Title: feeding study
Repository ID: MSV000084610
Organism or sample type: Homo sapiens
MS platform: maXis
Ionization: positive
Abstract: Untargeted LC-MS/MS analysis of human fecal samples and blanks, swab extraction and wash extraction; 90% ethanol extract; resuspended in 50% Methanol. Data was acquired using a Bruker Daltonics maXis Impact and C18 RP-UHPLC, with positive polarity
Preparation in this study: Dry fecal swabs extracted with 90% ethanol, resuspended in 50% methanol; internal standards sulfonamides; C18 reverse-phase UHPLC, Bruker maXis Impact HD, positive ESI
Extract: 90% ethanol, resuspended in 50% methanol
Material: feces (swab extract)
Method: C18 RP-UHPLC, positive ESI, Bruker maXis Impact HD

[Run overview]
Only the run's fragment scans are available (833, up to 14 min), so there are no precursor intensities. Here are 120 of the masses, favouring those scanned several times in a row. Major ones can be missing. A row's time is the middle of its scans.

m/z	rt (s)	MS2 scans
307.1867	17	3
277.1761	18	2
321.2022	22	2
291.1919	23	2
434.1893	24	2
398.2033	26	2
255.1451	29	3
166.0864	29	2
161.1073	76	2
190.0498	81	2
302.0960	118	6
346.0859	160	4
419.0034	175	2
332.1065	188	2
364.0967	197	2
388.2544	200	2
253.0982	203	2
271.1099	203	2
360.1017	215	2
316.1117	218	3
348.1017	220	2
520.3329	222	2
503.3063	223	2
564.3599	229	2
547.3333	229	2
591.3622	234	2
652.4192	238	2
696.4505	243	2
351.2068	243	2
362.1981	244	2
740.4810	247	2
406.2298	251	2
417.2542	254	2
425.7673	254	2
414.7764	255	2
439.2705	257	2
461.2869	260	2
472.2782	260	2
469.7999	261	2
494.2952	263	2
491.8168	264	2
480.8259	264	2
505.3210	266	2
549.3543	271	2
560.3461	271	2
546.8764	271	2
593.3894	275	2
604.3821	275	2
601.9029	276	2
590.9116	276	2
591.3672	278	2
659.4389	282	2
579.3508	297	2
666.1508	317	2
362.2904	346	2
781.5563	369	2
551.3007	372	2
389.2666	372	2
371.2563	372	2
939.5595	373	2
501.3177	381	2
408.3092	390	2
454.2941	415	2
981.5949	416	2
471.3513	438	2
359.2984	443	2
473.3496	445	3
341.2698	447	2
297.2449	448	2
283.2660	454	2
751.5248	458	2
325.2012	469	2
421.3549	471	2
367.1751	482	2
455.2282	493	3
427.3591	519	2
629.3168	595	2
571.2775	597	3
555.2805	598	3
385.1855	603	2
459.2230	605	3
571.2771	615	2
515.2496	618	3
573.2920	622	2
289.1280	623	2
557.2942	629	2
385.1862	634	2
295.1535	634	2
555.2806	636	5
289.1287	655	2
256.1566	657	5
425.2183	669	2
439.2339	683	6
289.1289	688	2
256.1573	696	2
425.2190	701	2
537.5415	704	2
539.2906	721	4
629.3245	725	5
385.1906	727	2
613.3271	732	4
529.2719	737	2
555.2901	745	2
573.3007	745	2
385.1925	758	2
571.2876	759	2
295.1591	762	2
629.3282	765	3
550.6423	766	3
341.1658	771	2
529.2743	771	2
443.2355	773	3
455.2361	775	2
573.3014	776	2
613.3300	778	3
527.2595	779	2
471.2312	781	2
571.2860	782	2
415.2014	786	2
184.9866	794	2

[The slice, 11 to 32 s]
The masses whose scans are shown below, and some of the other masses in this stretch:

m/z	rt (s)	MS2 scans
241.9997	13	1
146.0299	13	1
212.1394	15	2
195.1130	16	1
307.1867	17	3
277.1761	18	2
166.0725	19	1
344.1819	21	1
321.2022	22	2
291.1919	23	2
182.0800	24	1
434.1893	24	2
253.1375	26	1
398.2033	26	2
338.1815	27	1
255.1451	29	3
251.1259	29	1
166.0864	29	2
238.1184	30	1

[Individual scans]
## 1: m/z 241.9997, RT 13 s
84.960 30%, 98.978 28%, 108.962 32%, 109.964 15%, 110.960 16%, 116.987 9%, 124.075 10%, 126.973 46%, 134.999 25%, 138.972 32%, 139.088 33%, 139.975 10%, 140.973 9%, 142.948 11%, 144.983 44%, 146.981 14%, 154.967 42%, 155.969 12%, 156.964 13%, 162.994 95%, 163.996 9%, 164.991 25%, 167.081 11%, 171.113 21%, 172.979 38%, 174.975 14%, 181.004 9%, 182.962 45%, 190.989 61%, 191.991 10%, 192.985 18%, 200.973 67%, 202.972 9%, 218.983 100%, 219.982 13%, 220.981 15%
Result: Likely inorganic or metal-containing ion.

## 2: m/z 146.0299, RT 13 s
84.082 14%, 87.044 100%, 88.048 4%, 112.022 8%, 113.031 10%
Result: No formula scored well. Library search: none.

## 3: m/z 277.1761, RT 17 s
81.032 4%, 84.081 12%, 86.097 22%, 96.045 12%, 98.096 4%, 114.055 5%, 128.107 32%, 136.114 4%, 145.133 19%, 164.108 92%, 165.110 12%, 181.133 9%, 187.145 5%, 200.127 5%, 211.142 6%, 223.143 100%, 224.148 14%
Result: Ion C12H25N2O5+, likely [M+H]+ of C12H24N2O5; structure open.
Ranked candidates for C12H24N2O5 [M+H]+:
CC(=O)NCCCCCNCC(=O)C(O)C(O)CO (in silico) (0.14)
CC(=O)NCCCCCNCC1(O)OCC(O)C1O (in silico) (0.04)
CC(=O)NCCCCCNCC1OC(O)C(O)C1O (in silico) (0.03)
not listed (0.79)
Assigned peaks:
m/z 223.143 C12H19N2O2+ (3 H2O lost)
m/z 200.127 C10H18NO3+ (C2H7NO2 lost)
m/z 187.145 C9H19N2O2+ (C3H6O3 lost)
m/z 181.133 C10H17N2O+
m/z 164.108 C10H14NO+
m/z 145.133 C7H17N2O+ (C5H8O4 lost)
m/z 128.107 C7H14NO+ (C5H11NO4 lost)
m/z 114.055 C5H8NO2+ (C7H17NO3 lost)
m/z 98.096 C6H12N+ (C6H13NO5 lost)
m/z 96.045 C5H6NO+
m/z 86.097 C5H12N+ (C7H13NO5 lost)
m/z 84.081 C5H10N+ (C7H15NO5 lost)

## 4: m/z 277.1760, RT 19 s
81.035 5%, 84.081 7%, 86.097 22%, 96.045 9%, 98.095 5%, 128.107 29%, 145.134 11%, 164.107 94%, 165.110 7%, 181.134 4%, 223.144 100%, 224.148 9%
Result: Ion C12H25N2O5+, likely [M+H]+ of C12H24N2O5; structure open.
Ranked candidates for C12H24N2O5 [M+H]+:
CC(=O)NCCCCCNCC(=O)C(O)C(O)CO (in silico) (0.14)
CC(=O)NCCCCCNCC1(O)OCC(O)C1O (in silico) (0.04)
CC(=O)NCCCCCNCC1OC(O)C(O)C1O (in silico) (0.03)
not listed (0.79)
Assigned peaks:
m/z 223.144 C12H19N2O2+ (3 H2O lost)
m/z 181.134 C10H17N2O+
m/z 164.107 C10H14NO+
m/z 145.134 C7H17N2O+ (C5H8O4 lost)
m/z 128.107 C7H14NO+ (C5H11NO4 lost)
m/z 98.095 C6H12N+ (C6H13NO5 lost)
m/z 96.045 C5H6NO+
m/z 86.097 C5H12N+ (C7H13NO5 lost)
m/z 84.081 C5H10N+ (C7H15NO5 lost)
m/z 81.035 C5H5O+

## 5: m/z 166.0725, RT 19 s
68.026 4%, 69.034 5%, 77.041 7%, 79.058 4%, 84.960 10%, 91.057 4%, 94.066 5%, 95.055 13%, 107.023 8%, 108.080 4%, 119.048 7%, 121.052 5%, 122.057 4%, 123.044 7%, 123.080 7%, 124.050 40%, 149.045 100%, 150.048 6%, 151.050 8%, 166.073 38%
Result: Ion C6H8N5O+, likely [M+H]+ of C6H7N5O; structure open. Class: Imidazopyrimidines. A better scan would help confirm this.
Ranked candidates for C6H7N5O [M+H]+:
7-MeG, Cn1cnc2nc(N)nc(O)c21 (0.31)
1-Methylguanine, Cn1c(N)nc2nc[nH]c2c1=O (0.05)
not listed (0.64)
Assigned peaks:
m/z 166.073 precursor
m/z 149.045 C6H5N4O+ (NH3 lost)
m/z 124.050 C5H6N3O+ (CH2N2 lost)
m/z 107.023 C5H3N2O+ (CH5N3 lost)

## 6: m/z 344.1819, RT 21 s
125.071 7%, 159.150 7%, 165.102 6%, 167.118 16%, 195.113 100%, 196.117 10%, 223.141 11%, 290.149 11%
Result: Mass differences fit 3 H2O to 290.149. Ranked ion formulas (unconfirmed): C15H26N3O6+ 0.82. If right, neutral C15H25N3O6, [M+H]+. Under C15H26N3O6+: fragment formulas: 290.149 C15H20N3O3+, 195.113 C10H15N2O2+, 167.118 C9H15N2O+, 165.102 C9H13N2O+, 159.150 C8H19N2O+, 125.071 C6H9N2O+. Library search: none.

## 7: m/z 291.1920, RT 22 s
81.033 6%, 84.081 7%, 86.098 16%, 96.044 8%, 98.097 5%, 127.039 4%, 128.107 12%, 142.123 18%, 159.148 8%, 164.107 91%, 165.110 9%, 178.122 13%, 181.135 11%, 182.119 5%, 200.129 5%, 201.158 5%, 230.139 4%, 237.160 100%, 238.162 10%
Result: Mass differences fit 3 H2O to 237.160. Small ions: 86.098 C5H12N+, 84.081 C5H10N+. Often a marker: 86.098 (leucine or isoleucine immonium); isomers are possible. Ranked ion formulas (unconfirmed): C13H27N2O5+ 0.49. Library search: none.

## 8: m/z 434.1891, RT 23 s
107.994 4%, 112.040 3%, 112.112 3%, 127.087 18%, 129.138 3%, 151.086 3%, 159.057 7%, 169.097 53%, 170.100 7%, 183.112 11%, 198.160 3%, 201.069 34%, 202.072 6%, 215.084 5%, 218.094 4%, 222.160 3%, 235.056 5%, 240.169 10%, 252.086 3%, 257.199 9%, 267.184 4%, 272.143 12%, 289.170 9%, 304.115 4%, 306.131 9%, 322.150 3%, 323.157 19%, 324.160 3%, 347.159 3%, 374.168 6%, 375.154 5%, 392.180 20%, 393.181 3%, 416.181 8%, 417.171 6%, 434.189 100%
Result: Ion C17H32N5O4S2+, likely [M+H]+ of C17H31N5O4S2; structure open. Class: Carboxylic acids and derivatives.
Assigned peaks:
m/z 434.189 precursor
m/z 416.181 C17H30N5O3S2+ (H2O lost)
m/z 392.180 C15H30N5O3S2+ (C2H2O lost)
m/z 375.154 C15H27N4O3S2+ (C2H5NO lost)
m/z 374.168 C15H28N5O2S2+ (C2H4O2 lost)
m/z 347.159 C14H27N4O2S2+ (C3H5NO2 lost)
m/z 323.157 C12H27N4O2S2+ (C5H5NO2 lost)
m/z 322.150 C14H28NO3S2+ (C3H4N4O lost)
m/z 306.131 C12H24N3O2S2+ (C5H8N2O2 lost)
m/z 304.115 C12H22N3O2S2+ (C5H10N2O2 lost)
m/z 289.170 C12H25N4O2S+ (C5H7NO2S lost)
m/z 272.143 C12H22N3O2S+ (C5H10N2O2S lost)
m/z 240.169 C12H22N3O2+ (C5H10N2O2S2 lost)
m/z 222.160 C12H20N3O+
m/z 198.160 C10H20N3O+
m/z 183.112 C9H15N2O2+
m/z 169.097 C8H13N2O2+
m/z 129.138 C7H17N2+
m/z 127.087 C6H11N2O+
m/z 112.112 C7H14N+
m/z 112.040 C5H6NO2+
m/z 107.994 C2H6NS2+

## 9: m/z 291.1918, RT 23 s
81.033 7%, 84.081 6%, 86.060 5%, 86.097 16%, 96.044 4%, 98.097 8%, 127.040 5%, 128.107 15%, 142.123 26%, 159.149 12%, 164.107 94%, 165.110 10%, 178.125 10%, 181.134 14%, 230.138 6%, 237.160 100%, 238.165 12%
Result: Tentative composition C13H27N2O5+.
Ranked candidates for C13H26N2O5 [M+H]+:
CCC(=O)NCCCCCNCC(=O)C(O)C(O)CO (in silico) (0.13)
not listed (0.87)
Assigned peaks:
m/z 237.160 C13H21N2O2+ (3 H2O lost)
m/z 230.138 C11H20NO4+ (C2H7NO lost)
m/z 181.134 C10H17N2O+
m/z 164.107 C10H14NO+
m/z 159.149 C8H19N2O+ (C5H8O4 lost)
m/z 142.123 C8H16NO+ (C5H11NO4 lost)
m/z 128.107 C7H14NO+ (C6H13NO4 lost)
m/z 127.040 C6H7O3+
m/z 98.097 C6H12N+ (C7H15NO5 lost)
m/z 96.044 C5H6NO+
m/z 86.097 C5H12N+
m/z 86.060 C4H8NO+
m/z 84.081 C5H10N+
m/z 81.033 C5H5O+

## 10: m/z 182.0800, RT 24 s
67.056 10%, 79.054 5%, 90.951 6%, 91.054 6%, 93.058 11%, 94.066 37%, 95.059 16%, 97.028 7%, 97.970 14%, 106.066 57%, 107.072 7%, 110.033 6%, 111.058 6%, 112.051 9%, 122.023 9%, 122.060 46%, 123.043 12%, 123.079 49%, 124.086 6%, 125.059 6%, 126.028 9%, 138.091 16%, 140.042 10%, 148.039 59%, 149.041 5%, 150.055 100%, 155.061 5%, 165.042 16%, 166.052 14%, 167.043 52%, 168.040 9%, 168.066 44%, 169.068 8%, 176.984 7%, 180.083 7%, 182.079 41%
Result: Tentative composition C9H12NO3+. A better scan would help confirm this.
Assigned peaks:
m/z 168.066 C8H10NO3+ (CH2 lost)
m/z 150.055 C8H8NO2+ (CH4O lost)
m/z 148.039 C8H6NO2+
m/z 138.091 C8H12NO+ (CO2 lost)
m/z 125.059 C7H9O2+ (C2H3NO lost)
m/z 123.079 C8H11O+ (CHNO2 lost)
m/z 123.043 C7H7O2+ (C2H5NO lost)
m/z 122.060 C7H8NO+ (C2H4O2 lost)
m/z 122.023 C6H4NO2+ (C3H8O lost)
m/z 106.066 C7H8N+ (C2H4O3 lost)
m/z 97.028 C5H5O2+ (C4H7NO lost)
m/z 94.066 C6H8N+ (C3H4O3 lost)
m/z 91.054 C7H7+ (C2H5NO3 lost)
m/z 79.054 C6H7+ (C3H5NO3 lost)

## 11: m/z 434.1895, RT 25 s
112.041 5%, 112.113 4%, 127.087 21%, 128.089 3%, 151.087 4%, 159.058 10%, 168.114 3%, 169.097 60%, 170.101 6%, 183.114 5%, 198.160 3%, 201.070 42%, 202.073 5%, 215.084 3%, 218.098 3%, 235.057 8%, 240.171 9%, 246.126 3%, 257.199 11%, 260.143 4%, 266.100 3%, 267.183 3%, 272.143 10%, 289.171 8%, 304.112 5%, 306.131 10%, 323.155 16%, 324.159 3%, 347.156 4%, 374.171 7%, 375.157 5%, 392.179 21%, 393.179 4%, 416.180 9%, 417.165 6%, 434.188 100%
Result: Ion C17H32N5O4S2+, likely [M+H]+ of C17H31N5O4S2; structure open. A better scan would help confirm this.
Assigned peaks:
m/z 434.188 precursor
m/z 417.165 C17H29N4O4S2+ (NH3 lost)
m/z 416.180 C17H30N5O3S2+ (H2O lost)
m/z 392.179 C15H30N5O3S2+ (C2H2O lost)
m/z 374.171 C15H28N5O2S2+ (C2H4O2 lost)
m/z 306.131 C12H24N3O2S2+ (C5H8N2O2 lost)
m/z 289.171 C12H25N4O2S+ (C5H7NO2S lost)
m/z 272.143 C12H22N3O2S+ (C5H10N2O2S lost)
m/z 267.183 C13H23N4O2+ (C4H9NO2S2 lost)
m/z 266.100 C9H20N3O2S2+ (C8H12N2O2 lost)
m/z 260.143 C11H22N3O2S+ (C6H10N2O2S lost)
m/z 240.171 C12H22N3O2+ (C5H10N2O2S2 lost)
m/z 198.160 C10H20N3O+
m/z 183.114 C9H15N2O2+
m/z 169.097 C8H13N2O2+
m/z 168.114 C8H14N3O+
m/z 151.087 C8H11N2O+
m/z 127.087 C6H11N2O+
m/z 112.113 C7H14N+

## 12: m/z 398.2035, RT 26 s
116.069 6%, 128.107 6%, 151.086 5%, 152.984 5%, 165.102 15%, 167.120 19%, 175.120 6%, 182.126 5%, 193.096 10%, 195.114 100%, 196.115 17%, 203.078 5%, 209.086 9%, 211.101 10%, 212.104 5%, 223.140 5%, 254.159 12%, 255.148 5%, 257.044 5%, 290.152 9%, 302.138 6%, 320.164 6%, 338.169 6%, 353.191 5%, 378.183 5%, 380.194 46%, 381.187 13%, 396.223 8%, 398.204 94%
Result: Mass differences fit H2O to 380.194. Small ions: 116.069 C5H10NO2+. No formula scored well. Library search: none.

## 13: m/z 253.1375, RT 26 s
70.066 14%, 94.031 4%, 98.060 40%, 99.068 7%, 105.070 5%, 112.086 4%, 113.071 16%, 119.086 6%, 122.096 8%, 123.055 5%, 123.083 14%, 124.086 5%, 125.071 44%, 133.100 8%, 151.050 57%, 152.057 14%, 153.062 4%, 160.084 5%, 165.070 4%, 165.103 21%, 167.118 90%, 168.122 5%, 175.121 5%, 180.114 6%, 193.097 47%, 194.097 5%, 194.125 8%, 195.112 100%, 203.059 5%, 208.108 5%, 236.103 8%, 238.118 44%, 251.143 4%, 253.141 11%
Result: Small ions: 119.086 C9H11+, 113.071 C5H9N2O+, 105.070 C8H9+, 70.066 C4H8N+. No formula scored well. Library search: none.

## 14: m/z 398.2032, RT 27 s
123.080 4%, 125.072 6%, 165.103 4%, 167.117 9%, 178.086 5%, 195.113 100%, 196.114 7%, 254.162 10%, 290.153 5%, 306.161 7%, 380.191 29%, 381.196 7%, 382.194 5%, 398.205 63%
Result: Mass differences fit H2O to 380.191. No formula scored well. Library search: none.

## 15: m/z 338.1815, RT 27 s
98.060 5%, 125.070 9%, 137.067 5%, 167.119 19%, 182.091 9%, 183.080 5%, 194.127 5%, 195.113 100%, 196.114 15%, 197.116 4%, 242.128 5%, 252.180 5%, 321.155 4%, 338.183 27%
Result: Tentative composition C15H24N5O4+.
Assigned peaks:
m/z 338.183 precursor
m/z 321.155 C15H21N4O4+ (NH3 lost)
m/z 242.128 C14H16N3O+
m/z 195.113 C10H15N2O2+ (C5H9N3O2 lost)
m/z 182.091 C8H12N3O2+ (C7H12N2O2 lost)
m/z 167.119 C9H15N2O+ (C6H9N3O3 lost)
m/z 98.060 C5H8NO+

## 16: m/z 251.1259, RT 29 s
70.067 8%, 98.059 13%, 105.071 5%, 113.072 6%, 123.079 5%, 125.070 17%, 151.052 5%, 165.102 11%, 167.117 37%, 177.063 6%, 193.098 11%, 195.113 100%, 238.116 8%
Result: Small ions: 113.072 C5H9N2O+. Ranked ion formulas (unconfirmed): C10H15N6O2+ 0.19. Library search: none.

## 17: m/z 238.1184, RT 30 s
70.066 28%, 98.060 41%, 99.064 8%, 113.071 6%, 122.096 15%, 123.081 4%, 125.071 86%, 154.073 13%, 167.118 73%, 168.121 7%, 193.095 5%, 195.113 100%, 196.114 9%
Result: Tentative composition C11H16N3O3+.
Assigned peaks:
m/z 195.113 C10H15N2O2+ (HNCO lost)
m/z 167.118 C9H15N2O+ (C2HNO2 lost)
m/z 125.071 C6H9N2O+ (C5H7NO2 lost)
m/z 123.081 C8H11O+ (C3H5N3O2 lost)
m/z 122.096 C8H12N+ (C3H4N2O3 lost)
m/z 113.071 C5H9N2O+ (C6H7NO2 lost)
m/z 98.060 C5H8NO+ (C6H8N2O2 lost)
m/z 70.066 C4H8N+ (C7H8N2O3 lost)

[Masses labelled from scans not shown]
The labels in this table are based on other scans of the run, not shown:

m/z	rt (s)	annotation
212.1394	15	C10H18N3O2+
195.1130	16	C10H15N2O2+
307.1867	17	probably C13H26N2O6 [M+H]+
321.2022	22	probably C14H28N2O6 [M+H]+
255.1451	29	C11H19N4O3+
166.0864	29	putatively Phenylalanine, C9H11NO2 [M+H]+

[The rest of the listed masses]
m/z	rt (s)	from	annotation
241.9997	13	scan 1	probably an inorganic or metal-containing ion
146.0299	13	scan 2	unknown
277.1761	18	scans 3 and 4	probably C12H24N2O5 [M+H]+
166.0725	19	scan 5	probably C6H7N5O [M+H]+
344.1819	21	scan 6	unknown
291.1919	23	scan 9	tentatively C13H27N2O5+
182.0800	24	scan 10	tentatively C9H12NO3+
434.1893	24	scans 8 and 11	probably C17H31N5O4S2 [M+H]+
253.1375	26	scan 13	unknown
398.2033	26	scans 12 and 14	unknown
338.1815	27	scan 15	tentatively C15H24N5O4+
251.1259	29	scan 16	unknown
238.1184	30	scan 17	tentatively C11H16N3O3+